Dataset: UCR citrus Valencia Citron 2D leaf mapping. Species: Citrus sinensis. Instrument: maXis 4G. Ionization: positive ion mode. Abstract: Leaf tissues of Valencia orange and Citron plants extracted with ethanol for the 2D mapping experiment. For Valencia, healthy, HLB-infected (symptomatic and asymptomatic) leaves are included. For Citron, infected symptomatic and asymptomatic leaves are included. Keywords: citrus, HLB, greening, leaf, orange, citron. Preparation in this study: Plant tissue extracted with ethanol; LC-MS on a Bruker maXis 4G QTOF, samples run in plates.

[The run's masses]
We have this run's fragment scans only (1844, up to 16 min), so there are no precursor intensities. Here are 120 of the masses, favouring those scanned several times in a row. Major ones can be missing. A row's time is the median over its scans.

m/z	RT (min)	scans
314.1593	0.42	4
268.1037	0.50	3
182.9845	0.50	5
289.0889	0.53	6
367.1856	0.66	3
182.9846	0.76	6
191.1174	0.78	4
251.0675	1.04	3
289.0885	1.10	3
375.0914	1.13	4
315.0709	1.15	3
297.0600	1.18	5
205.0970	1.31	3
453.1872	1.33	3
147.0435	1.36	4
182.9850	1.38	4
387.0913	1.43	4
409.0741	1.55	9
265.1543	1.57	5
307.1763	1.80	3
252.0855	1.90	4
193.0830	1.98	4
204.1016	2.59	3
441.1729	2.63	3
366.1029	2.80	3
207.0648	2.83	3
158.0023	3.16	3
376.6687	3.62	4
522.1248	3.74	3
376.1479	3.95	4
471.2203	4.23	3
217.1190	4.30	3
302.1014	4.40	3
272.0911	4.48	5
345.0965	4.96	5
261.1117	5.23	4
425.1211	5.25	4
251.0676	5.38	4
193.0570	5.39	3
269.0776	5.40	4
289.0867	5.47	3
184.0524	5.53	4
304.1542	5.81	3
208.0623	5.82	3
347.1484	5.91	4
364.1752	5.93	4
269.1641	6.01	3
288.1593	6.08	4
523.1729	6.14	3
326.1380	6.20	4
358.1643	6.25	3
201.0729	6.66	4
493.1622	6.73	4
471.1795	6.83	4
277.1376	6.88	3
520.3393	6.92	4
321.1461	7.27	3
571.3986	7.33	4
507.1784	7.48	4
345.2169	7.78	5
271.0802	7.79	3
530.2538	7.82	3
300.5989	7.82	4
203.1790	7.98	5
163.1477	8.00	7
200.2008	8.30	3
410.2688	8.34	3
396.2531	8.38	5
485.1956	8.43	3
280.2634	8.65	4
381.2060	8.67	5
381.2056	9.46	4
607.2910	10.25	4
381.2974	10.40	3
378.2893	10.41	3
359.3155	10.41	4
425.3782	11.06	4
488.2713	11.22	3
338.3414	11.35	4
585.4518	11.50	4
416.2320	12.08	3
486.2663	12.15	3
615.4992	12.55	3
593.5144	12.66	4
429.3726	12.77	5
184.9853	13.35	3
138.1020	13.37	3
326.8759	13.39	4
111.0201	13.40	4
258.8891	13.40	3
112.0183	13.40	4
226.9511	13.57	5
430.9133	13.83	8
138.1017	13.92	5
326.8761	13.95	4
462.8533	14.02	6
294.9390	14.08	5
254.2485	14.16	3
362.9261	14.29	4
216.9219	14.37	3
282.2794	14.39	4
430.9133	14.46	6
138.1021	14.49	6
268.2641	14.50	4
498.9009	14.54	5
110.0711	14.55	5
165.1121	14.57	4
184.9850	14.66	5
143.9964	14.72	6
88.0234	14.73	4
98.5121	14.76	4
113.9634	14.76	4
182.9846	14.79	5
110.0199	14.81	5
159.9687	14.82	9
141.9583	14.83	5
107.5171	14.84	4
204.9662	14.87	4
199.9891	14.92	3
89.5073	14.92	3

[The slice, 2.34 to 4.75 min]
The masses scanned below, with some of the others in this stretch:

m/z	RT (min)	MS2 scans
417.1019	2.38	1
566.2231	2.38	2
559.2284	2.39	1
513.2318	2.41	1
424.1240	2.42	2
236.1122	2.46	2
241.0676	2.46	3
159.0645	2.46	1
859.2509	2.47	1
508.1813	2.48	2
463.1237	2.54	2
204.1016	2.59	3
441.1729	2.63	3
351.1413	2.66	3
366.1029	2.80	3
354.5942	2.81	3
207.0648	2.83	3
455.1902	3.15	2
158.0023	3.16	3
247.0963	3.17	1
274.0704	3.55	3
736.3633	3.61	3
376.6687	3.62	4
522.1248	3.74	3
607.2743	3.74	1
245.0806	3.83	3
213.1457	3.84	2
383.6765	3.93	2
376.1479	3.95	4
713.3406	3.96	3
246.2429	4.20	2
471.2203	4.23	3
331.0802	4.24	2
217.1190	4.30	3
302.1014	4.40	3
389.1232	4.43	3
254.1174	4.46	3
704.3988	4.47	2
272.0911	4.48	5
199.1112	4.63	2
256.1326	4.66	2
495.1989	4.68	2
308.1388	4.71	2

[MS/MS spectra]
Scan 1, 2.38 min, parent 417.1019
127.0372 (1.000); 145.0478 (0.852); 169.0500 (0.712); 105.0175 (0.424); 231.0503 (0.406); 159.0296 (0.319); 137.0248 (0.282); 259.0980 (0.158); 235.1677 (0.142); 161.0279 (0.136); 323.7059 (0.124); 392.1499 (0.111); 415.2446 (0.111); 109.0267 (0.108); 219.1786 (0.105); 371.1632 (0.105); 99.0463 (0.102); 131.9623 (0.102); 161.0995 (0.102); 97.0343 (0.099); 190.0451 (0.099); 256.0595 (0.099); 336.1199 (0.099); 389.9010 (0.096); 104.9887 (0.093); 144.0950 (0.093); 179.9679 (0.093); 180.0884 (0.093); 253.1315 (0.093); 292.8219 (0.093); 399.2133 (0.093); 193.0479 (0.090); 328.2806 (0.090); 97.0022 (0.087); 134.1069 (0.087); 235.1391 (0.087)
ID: Composition C17H21O12+; not identified further. A better scan would help confirm this. Much of the strong signal is not assigned to this ion.

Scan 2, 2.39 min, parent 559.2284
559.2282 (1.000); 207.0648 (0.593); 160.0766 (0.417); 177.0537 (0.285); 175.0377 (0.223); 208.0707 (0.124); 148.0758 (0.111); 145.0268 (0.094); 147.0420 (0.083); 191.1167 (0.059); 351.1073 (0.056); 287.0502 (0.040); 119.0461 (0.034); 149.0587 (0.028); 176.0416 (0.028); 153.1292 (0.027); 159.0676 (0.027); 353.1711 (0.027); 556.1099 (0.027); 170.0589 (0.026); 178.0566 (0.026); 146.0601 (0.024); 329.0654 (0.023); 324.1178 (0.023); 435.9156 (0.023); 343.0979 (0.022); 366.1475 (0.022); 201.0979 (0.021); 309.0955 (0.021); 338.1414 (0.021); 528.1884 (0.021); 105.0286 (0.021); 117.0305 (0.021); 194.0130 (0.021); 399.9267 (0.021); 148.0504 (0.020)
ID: C28H35N2O10+; most likely C28H34N2O10 as [M+H]+. No structure assigned.
Assigned peaks:
  119.0461 C3H7N2O3+
  145.0268 C9H5O2+
  146.0601 C9H8NO+
  148.0758 C9H10NO+
  149.0587 C9H9O2+
  160.0766 C10H10NO+
  170.0589 C11H8NO+
  175.0377 C10H7O3+
  177.0537 C10H9O3+
  191.1167 C11H15N2O+
  207.0648 C11H11O4+
  351.1073 C17H19O8+
  353.1711 C17H25N2O6+
  559.2282 C28H35N2O10+ (precursor)
Structure candidates for C28H34N2O10 [M+H]+, most likely first:
  CNCCc1c[nH]c2ccc(OC3OC(COC(=O)C=Cc4cc(OC)c(O)c(OC)c4)C(O)C(O)C3O)cc12 (in silico): 0.16
  something else: 0.84

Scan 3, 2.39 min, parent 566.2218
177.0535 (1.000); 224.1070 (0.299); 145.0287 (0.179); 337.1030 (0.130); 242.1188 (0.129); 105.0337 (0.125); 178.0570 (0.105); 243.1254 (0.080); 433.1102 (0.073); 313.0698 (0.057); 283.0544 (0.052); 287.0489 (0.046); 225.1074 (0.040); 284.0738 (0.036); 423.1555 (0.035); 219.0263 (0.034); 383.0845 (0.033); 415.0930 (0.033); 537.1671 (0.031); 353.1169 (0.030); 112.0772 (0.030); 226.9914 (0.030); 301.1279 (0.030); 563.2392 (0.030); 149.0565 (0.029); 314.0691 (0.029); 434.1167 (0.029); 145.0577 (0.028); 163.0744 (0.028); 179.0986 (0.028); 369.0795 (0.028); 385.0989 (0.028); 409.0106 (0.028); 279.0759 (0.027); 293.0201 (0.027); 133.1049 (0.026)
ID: C27H36NO12+; most likely C27H35NO12 as [M+H]+. No structure assigned. A better scan would help confirm this.
Assigned peaks:
  105.0337 C7H5O+
  145.0287 C9H5O2+
  177.0535 C10H9O3+
  224.1070 C15H14NO+
  242.1188 C15H16NO2+
  313.0698 C17H13O6+
  433.1102 C21H21O10+

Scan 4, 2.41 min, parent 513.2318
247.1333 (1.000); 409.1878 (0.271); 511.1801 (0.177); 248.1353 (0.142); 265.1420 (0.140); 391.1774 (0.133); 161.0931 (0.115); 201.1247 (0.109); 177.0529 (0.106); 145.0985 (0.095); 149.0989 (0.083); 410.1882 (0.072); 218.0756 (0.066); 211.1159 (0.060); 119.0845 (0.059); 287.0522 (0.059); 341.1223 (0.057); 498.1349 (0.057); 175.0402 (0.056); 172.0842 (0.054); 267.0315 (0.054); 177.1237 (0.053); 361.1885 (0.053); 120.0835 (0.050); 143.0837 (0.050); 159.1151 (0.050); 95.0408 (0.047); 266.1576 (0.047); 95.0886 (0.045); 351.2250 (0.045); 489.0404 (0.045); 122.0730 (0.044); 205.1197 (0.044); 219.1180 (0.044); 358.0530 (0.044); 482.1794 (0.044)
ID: C25H37O11+; most likely C25H36O11 as [M+H]+. No structure assigned. A better scan would help confirm this.
Assigned peaks:
  119.0845 C9H11+
  175.0402 C10H7O3+
  177.0529 C10H9O3+
  211.1159 C8H19O6+
  219.1180 C17H15+
  247.1333 C15H19O3+
  265.1420 C15H21O4+
  341.1223 C16H21O8+
  361.1885 C17H29O8+
  391.1774 C21H27O7+
  409.1878 C21H29O8+

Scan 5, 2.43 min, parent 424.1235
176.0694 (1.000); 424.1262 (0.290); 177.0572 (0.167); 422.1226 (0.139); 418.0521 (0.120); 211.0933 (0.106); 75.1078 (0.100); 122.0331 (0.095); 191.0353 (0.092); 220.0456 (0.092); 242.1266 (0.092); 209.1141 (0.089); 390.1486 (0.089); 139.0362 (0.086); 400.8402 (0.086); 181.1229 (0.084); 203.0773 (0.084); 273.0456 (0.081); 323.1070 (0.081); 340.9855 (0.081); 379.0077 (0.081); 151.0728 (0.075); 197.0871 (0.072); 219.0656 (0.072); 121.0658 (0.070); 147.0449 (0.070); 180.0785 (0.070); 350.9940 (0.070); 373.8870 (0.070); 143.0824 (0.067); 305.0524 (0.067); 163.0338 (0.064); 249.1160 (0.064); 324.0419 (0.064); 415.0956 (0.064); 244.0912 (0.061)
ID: C19H22NO10+; most likely C19H21NO10 as [M+H]+. No structure assigned. A better scan would help confirm this.
Assigned peaks:
  121.0658 C8H9O+
  147.0449 C9H7O2+
  176.0694 C10H10NO2+
  181.1229 C11H17O2+
  191.0353 C10H7O4+
  219.0656 C12H11O4+
  220.0456 C7H10NO7+
Structure candidates for C19H21NO10 [M+H]+, most likely first:
  Cn1c(=O)cc(OC2OC(COC(=O)CC(=O)O)C(O)C(O)C2O)c2ccccc21 (in silico): 0.10
  something else: 0.90

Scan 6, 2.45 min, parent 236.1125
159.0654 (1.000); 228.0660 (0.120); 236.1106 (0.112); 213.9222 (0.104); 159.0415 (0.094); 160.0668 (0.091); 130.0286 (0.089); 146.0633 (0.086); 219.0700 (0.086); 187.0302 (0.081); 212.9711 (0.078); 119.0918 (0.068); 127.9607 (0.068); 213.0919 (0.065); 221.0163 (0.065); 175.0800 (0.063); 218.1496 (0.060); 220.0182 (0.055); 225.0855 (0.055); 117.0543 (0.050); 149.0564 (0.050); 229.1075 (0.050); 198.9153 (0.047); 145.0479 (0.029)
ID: Likely triacetin, CC(=O)OCC(COC(C)=O)OC(C)=O (C9H14O6, [M+NH4]+). A better scan would help confirm this.
Assigned peaks:
  117.0543 C5H9O3+
  159.0654 C7H11O4+ (C2H7NO2 lost)
  236.1106 C9H18NO6+ (precursor)
Structure candidates for C9H14O6 [M+NH4]+, most likely first:
  triacetin, CC(=O)OCC(COC(C)=O)OC(C)=O: 0.84
  something else: 0.16

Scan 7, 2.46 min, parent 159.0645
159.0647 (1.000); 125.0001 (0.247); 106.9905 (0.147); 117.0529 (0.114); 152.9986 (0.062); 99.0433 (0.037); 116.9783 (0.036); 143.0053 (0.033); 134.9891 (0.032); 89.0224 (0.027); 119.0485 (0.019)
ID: Ion formula probably C7H11O4+.

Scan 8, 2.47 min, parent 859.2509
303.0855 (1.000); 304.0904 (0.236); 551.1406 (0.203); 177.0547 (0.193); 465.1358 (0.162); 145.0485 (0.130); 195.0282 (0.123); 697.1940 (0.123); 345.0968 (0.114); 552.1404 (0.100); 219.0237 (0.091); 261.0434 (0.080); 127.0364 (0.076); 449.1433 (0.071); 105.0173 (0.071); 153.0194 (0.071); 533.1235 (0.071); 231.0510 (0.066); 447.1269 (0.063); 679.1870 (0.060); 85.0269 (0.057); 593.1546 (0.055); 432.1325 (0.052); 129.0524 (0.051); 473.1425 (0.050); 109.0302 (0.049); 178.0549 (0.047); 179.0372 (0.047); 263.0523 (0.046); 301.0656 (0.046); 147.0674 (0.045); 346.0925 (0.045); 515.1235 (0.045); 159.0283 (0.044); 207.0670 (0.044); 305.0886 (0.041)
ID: C37H47O23+; most likely C37H46O23 as [M+H]+. No structure assigned. Likely class: Flavonoids.
Assigned peaks:
  85.0269 C4H5O2+
  105.0173 C3H5O4+
  145.0485 C6H9O4+
  153.0194 C7H5O4+
  159.0283 C6H7O5+
  177.0547 C10H9O3+
  195.0282 C9H7O5+
  231.0510 C9H11O7+
  261.0434 C6H13O11+
  263.0523 C13H11O6+
  303.0855 C16H15O6+
  345.0968 C18H17O7+
  447.1269 C22H23O10+
  449.1433 C22H25O10+
  473.1425 C24H25O10+
  515.1235 C18H27O17+
  679.1870 C31H35O17+
  697.1940 C31H37O18+

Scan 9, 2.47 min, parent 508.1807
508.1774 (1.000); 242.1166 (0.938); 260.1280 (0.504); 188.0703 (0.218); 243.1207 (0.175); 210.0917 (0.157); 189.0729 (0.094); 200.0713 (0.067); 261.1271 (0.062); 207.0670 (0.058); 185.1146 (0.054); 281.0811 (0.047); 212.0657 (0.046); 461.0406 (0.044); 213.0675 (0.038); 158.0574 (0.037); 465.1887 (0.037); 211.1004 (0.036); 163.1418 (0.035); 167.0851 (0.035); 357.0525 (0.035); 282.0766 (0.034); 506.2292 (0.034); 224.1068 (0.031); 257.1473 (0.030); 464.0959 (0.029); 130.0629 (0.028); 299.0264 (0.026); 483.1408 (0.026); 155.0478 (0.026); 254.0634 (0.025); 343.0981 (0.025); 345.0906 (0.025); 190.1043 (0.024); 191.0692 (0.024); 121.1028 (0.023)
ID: C24H30NO11+; most likely C24H29NO11 as [M+H]+. No structure assigned. Likely class: Quinolines and derivatives.
Assigned peaks:
  188.0703 C11H10NO2+
  200.0713 C12H10NO2+
  210.0917 C14H12NO+
  242.1166 C15H16NO2+
  260.1280 C15H18NO3+
  261.1271 C19H17O+
  281.0811 C17H13O4+
  508.1774 C24H30NO11+ (precursor)

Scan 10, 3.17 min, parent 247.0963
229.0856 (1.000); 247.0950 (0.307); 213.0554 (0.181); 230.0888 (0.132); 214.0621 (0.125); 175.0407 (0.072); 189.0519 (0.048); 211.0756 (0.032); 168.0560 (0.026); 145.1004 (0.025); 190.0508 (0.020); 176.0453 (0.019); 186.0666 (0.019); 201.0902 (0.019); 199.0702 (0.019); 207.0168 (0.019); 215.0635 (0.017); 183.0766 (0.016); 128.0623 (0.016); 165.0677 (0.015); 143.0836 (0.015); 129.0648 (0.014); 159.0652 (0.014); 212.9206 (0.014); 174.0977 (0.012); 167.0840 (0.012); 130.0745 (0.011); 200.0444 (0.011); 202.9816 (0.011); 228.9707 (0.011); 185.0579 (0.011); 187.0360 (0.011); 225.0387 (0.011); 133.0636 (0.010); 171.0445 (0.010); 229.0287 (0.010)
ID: Composition C14H15O4+; not identified further.
Assigned peaks:
  213.0554 C13H9O3+
  229.0856 C14H13O3+ (H2O lost)
  247.0950 C14H15O4+ (precursor)

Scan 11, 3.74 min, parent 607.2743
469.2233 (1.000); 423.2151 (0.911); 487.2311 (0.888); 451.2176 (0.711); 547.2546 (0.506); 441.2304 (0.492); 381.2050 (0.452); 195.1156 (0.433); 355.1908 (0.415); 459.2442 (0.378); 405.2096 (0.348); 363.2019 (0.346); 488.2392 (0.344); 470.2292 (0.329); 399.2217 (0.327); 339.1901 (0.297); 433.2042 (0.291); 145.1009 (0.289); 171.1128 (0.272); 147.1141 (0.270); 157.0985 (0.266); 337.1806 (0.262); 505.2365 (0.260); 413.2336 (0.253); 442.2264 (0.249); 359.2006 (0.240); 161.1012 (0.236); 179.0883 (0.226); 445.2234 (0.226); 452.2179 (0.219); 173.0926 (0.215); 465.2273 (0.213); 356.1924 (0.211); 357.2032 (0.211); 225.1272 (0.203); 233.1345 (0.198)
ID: C31H43O12+; most likely C31H42O12 as [M+H]+. No structure assigned.
Assigned peaks:
  145.1009 C11H13+
  195.1156 C15H15+
  225.1272 C16H17O+
  337.1806 C22H25O3+
  355.1908 C22H27O4+
  357.2032 C22H29O4+
  363.2019 C17H31O8+
  381.2050 C24H29O4+
  399.2217 C17H35O10+
  405.2096 C19H33O9+
  413.2336 C25H33O5+
  423.2151 C26H31O5+
  433.2042 C20H33O10+
  445.2234 C25H33O7+
  451.2176 C20H35O11+
  465.2273 C28H33O6+
  487.2311 C27H35O8+
  547.2546 C29H39O10+ (C2H4O2 lost)

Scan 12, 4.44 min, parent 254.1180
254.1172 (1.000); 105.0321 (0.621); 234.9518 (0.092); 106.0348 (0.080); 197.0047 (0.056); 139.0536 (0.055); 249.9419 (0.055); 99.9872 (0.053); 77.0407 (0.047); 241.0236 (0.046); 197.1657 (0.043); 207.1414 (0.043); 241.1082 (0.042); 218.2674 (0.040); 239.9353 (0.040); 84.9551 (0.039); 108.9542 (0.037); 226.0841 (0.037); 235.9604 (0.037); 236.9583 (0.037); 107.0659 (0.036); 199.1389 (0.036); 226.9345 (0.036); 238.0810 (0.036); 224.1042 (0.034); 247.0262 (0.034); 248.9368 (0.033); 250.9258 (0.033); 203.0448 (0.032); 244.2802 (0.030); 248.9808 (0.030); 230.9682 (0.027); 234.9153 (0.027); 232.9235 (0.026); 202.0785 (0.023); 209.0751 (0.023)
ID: Composition C16H16NO2+; not identified further.
Assigned peaks:
  105.0321 C7H5O+
  139.0536 C11H7+
  226.0841 C14H12NO2+ (C2H4 lost)
  254.1172 C16H16NO2+ (precursor)

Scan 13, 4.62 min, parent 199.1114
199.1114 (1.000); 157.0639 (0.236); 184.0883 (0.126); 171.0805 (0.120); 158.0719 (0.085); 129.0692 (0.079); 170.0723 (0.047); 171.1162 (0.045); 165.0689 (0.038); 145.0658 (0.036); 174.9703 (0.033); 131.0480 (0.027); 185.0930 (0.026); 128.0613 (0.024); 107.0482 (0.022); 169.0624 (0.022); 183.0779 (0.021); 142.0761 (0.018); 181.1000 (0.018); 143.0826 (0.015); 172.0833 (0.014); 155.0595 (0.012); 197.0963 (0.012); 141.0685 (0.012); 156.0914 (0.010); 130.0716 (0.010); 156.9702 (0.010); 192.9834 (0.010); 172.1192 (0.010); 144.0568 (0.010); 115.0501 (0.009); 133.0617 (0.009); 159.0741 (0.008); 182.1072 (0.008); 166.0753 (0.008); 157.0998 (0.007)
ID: Composition C14H15O+; not identified further.
Assigned peaks:
  107.0482 C7H7O+ (C7H8 lost)
  129.0692 C10H9+ (C4H6O lost)
  131.0480 C9H7O+ (C5H8 lost)
  141.0685 C11H9+ (C3H6O lost)
  145.0658 C10H9O+ (C4H6 lost)
  157.0639 C11H9O+ (C3H6 lost)
  165.0689 C13H9+
  171.0805 C12H11O+ (C2H4 lost)
  171.1162 C13H15+ (CO lost)
  181.1000 C14H13+ (H2O lost)
  199.1114 C14H15O+ (precursor)

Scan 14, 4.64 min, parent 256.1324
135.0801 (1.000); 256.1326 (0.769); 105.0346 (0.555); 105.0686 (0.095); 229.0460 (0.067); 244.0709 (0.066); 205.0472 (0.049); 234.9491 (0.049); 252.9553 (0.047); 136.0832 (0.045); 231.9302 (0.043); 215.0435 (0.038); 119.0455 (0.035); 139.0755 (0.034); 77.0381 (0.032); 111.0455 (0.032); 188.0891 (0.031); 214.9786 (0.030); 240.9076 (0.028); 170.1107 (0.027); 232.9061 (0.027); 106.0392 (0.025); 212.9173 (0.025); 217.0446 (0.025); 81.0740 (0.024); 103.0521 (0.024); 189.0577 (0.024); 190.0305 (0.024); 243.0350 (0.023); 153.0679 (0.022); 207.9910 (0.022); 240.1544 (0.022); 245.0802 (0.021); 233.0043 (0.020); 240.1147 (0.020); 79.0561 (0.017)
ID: Composition C16H18NO2+; not identified further. Likely class: Benzene and substituted derivatives.
Assigned peaks:
  105.0346 C7H5O+
  105.0686 C8H9+
  135.0801 C9H11O+
  256.1326 C16H18NO2+ (precursor)

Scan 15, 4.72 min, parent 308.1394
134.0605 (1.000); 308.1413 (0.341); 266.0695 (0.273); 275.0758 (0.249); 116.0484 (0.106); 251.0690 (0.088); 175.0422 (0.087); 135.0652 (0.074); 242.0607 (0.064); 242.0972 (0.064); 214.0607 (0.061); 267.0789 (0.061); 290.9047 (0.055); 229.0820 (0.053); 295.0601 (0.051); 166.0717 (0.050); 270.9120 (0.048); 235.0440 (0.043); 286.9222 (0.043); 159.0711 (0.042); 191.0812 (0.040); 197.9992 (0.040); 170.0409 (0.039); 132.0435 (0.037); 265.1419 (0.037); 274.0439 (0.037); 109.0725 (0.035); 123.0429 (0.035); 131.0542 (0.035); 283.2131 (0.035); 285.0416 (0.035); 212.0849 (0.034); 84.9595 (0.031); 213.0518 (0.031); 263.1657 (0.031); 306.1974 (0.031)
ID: C18H18N3O2+; most likely C18H17N3O2 as [M+H]+. No structure assigned.
Assigned peaks:
  116.0484 C8H6N+
  134.0605 C8H8NO+
  191.0812 C10H11N2O2+
  214.0607 C11H8N3O2+ (C7H10 lost)
  308.1413 C18H18N3O2+ (precursor)
Structure candidates for C18H17N3O2 [M+H]+, most likely first:
  Anitrazafen, COc1ccc(-c2nnc(C)nc2-c2ccc(OC)cc2)cc1: 0.35
  CNc1ccccc1C(=O)NCC(=O)c1c[nH]c2ccccc12 (in silico): 0.07
  something else: 0.58

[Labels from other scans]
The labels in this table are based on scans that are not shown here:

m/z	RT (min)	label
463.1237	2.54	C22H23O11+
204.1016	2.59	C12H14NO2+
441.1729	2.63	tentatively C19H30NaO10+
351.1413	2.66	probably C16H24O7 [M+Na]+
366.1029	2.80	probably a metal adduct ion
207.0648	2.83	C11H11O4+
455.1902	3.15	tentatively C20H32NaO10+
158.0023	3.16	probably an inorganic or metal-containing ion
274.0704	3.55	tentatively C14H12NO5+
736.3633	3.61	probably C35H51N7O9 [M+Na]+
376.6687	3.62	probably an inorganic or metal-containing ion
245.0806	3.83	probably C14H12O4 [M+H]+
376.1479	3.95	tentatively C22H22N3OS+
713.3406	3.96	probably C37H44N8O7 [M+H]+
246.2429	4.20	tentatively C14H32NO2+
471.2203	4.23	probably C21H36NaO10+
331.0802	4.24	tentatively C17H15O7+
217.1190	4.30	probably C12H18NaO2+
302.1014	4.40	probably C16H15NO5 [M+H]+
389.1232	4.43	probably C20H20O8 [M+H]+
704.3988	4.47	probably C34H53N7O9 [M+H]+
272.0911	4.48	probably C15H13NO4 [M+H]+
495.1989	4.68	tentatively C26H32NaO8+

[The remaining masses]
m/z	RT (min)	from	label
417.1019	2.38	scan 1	probably C17H21O12+ (the spectrum may be mixed)
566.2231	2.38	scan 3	probably C27H35NO12 [M+H]+
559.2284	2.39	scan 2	probably C28H34N2O10 [M+H]+
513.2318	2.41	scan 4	probably C25H36O11 [M+H]+
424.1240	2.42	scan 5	probably C19H21NO10 [M+H]+
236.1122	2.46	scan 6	likely triacetin, C9H14O6 [M+NH4]+
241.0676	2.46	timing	probably [M+Na]+ of the molecule that gives 236.1122 (likely triacetin)
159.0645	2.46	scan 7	tentatively C7H11O4+
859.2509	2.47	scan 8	probably C37H46O23 [M+H]+
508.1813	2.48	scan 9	probably C24H29NO11 [M+H]+
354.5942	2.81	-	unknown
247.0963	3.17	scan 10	C14H15O4+
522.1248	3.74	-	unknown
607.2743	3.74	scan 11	probably C31H42O12 [M+H]+
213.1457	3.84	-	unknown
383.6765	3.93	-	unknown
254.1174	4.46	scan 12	C16H16NO2+
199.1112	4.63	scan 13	C14H15O+
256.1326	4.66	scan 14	C16H18NO2+
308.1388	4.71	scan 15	probably C18H17N3O2 [M+H]+

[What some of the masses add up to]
- At 2.46 min, 2 masses probably come from one molecule, likely triacetin (C9H14O6): 236.1122 [M+NH4]+ and 241.0676 [M+Na]+.